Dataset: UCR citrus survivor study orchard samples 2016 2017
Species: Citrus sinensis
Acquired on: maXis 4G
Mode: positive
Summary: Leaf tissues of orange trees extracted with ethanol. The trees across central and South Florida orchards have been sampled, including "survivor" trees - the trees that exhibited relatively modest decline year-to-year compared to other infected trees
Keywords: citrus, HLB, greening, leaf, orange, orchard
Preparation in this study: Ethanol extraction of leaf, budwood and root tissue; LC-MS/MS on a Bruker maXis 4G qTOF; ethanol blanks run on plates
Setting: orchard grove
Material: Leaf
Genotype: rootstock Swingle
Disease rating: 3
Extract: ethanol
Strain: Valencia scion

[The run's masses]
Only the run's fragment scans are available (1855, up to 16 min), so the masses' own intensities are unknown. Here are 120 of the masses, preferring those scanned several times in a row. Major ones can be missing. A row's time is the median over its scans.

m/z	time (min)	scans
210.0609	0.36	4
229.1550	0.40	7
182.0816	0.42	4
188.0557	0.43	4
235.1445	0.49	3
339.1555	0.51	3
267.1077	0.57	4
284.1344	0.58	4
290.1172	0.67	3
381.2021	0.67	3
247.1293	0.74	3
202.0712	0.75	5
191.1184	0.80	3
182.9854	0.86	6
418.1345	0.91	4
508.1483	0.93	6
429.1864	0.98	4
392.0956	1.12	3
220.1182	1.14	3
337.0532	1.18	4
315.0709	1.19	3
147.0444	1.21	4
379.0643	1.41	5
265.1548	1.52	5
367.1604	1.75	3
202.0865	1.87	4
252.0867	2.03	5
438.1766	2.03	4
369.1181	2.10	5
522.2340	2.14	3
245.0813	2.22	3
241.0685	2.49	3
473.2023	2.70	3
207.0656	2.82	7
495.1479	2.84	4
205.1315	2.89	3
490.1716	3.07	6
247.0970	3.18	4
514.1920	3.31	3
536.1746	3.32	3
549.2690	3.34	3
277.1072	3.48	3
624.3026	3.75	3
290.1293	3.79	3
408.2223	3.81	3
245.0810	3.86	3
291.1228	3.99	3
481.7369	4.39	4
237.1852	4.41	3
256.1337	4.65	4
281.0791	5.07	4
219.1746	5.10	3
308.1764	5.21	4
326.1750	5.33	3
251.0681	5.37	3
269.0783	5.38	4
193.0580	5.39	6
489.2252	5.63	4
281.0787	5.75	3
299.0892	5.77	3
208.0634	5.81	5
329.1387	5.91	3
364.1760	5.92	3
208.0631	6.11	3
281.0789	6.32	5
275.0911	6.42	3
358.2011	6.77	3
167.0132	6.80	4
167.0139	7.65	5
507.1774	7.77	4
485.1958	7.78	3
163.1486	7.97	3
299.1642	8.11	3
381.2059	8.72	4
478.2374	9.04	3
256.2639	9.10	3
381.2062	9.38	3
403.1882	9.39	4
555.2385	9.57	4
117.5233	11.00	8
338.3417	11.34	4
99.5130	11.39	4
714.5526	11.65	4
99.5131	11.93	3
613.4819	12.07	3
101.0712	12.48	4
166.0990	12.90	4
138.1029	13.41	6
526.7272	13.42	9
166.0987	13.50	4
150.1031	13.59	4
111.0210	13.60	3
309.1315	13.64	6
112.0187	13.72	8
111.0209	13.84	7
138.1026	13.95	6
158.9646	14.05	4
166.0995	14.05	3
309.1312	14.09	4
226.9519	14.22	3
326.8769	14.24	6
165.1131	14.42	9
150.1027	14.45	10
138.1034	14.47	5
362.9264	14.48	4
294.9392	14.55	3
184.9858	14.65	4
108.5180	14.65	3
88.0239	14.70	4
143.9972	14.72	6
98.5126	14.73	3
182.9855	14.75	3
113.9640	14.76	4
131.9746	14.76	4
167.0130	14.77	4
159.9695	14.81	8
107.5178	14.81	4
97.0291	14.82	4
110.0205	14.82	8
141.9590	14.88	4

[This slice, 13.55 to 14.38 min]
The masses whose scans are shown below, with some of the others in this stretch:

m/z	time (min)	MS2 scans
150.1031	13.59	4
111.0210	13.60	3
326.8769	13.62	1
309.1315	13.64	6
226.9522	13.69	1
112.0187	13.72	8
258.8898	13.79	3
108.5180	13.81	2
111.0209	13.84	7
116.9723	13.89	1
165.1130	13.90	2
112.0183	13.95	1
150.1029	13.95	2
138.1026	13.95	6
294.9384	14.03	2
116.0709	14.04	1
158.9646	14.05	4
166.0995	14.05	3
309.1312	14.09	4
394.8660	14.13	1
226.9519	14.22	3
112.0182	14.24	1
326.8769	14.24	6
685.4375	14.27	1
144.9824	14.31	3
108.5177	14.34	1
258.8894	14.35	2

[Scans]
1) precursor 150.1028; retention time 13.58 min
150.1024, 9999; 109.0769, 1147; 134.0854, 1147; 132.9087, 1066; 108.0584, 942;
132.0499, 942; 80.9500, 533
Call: Ion formula probably C8H12N3+.

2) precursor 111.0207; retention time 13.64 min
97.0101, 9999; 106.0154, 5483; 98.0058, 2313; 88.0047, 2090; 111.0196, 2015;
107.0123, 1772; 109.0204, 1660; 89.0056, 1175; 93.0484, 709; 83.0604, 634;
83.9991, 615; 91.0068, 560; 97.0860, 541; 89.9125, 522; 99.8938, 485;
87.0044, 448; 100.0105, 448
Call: Ion formula probably C2H8O3P+. A better scan would help confirm this. Much of the strong signal is not assigned to this ion.

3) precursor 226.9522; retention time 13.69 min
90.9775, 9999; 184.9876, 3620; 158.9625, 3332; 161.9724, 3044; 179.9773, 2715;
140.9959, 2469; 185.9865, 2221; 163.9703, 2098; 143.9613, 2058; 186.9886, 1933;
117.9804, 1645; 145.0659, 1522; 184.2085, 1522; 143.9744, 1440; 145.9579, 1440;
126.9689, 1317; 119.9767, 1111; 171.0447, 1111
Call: Likely salt cluster ion.

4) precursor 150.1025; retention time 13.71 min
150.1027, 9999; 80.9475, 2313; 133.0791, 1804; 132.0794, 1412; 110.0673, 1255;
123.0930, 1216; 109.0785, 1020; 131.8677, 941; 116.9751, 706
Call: The ion is C8H12N3+. A better scan would help confirm this.

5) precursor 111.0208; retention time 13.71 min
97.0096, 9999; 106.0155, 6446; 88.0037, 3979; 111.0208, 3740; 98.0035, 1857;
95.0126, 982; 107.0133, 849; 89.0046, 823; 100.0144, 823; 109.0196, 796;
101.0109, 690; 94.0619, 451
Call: Ion formula probably C2H8O3P+. A better scan would help confirm this.

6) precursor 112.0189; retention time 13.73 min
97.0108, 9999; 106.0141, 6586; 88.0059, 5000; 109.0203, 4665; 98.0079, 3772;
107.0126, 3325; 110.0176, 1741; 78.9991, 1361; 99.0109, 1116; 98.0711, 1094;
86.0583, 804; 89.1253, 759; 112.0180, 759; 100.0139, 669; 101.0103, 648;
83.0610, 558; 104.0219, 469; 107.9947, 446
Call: Unknown.

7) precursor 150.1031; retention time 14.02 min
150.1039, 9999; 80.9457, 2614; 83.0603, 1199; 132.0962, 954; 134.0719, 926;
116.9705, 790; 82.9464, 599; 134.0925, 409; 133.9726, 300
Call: Ion formula probably C8H12N3+. A better scan would help confirm this.

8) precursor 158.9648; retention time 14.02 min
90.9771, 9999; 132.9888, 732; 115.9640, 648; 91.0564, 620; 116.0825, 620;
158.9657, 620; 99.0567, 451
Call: Likely salt cluster ion. A better scan would help confirm this.

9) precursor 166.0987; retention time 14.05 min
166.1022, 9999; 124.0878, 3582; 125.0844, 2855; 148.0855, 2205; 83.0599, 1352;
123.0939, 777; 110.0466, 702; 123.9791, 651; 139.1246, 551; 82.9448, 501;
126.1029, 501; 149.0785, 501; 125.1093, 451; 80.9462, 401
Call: Precursor loses C2H2O to 124.0878, HNCO to 123.0939. Small ions: 126.1029 C6H12N3+, 83.0599 C4H7N2+.

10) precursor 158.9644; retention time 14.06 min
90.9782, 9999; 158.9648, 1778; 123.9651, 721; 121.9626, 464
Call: Likely salt cluster ion. A better scan would help confirm this.

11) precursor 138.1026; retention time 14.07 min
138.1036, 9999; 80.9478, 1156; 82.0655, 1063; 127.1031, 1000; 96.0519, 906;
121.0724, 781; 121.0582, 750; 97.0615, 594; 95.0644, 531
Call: Likely formula C7H11N3 ([M+H]+, ion C7H12N3+).

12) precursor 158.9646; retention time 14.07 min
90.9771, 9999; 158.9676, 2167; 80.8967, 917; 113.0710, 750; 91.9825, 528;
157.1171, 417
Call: Likely salt cluster ion.

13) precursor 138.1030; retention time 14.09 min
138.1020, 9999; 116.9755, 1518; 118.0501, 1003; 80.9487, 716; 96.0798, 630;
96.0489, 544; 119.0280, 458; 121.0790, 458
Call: Ion formula probably C7H12N3+.

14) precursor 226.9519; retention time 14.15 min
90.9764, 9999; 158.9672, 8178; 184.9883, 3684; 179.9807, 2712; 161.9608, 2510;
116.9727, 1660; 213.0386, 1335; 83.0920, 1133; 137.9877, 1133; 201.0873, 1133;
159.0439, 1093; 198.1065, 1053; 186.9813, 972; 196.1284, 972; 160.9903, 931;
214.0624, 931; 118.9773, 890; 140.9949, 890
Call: Likely salt cluster ion.

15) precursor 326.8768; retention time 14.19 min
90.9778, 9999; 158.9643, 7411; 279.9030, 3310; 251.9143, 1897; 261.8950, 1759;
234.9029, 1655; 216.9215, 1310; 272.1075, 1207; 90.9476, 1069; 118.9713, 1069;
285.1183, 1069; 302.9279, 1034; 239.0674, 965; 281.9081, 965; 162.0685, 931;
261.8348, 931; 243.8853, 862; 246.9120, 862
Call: Likely inorganic or metal-containing ion.

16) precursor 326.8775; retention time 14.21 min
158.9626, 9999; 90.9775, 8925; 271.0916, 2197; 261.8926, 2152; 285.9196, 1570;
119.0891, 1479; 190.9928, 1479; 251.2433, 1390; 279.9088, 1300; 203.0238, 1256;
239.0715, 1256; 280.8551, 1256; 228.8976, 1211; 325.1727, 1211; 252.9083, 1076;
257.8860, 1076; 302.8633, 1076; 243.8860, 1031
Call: Likely inorganic or metal-containing ion.

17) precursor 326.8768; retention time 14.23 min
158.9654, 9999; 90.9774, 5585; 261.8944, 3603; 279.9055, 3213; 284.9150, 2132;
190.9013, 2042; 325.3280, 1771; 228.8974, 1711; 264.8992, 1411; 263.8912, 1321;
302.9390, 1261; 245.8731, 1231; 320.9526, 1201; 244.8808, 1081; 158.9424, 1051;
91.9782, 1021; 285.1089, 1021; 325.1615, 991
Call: Likely inorganic or metal-containing ion.

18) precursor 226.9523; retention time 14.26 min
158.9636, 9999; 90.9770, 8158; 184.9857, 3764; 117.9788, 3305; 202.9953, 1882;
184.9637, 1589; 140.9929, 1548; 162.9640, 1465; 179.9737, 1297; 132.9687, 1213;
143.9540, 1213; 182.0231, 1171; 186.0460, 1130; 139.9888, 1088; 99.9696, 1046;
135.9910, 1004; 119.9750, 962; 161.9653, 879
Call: Likely salt cluster ion.

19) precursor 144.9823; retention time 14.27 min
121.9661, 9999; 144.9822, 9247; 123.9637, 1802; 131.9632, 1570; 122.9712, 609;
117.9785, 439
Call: Likely inorganic or metal-containing ion.

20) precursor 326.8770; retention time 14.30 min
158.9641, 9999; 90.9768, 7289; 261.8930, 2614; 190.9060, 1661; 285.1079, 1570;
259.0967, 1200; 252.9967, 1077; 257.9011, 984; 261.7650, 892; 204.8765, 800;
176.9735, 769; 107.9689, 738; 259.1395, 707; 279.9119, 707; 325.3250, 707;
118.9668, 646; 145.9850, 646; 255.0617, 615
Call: Likely inorganic or metal-containing ion.

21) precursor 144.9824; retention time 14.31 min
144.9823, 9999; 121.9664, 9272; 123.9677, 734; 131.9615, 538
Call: Likely inorganic or metal-containing ion.

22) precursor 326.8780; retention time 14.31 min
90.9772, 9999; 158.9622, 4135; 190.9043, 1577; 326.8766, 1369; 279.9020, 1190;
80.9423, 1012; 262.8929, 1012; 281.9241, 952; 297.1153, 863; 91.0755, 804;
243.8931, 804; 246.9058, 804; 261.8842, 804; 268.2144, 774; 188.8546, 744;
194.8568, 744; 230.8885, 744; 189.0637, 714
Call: Likely inorganic or metal-containing ion.

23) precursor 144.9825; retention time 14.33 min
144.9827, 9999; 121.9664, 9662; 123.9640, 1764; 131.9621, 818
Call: Likely inorganic or metal-containing ion.

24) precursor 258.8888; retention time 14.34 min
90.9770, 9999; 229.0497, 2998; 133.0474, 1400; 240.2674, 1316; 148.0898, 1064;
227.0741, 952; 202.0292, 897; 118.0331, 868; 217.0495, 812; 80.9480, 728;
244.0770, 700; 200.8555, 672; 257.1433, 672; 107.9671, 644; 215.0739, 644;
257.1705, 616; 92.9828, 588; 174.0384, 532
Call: Likely salt cluster ion: CH5O4Cl2Na3K+. A better scan would help confirm this.

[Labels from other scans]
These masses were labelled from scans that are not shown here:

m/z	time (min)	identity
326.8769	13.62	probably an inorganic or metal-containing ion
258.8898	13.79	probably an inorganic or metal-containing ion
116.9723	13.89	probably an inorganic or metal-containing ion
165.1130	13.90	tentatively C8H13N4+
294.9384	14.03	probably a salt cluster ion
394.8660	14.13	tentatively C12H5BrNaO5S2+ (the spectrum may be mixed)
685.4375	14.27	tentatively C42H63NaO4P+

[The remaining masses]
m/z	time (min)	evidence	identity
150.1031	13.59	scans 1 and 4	tentatively C8H12N3+
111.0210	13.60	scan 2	tentatively C2H8O3P+ (the spectrum may be mixed)
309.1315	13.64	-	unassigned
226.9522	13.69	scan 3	probably a salt cluster ion
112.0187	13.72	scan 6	unassigned
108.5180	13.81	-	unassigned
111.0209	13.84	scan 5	tentatively C2H8O3P+
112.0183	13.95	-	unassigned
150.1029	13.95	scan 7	tentatively C8H12N3+
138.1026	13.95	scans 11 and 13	probably C7H11N3 [M+H]+
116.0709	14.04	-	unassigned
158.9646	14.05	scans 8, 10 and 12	probably a salt cluster ion
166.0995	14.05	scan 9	unassigned
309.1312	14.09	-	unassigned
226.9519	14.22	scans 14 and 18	probably a salt cluster ion
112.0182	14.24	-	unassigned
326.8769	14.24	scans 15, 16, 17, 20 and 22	probably an inorganic or metal-containing ion
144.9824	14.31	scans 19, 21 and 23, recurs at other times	probably an inorganic or metal-containing ion (perhaps background, or a peak's tail)
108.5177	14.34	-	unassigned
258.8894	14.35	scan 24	probably a salt cluster ion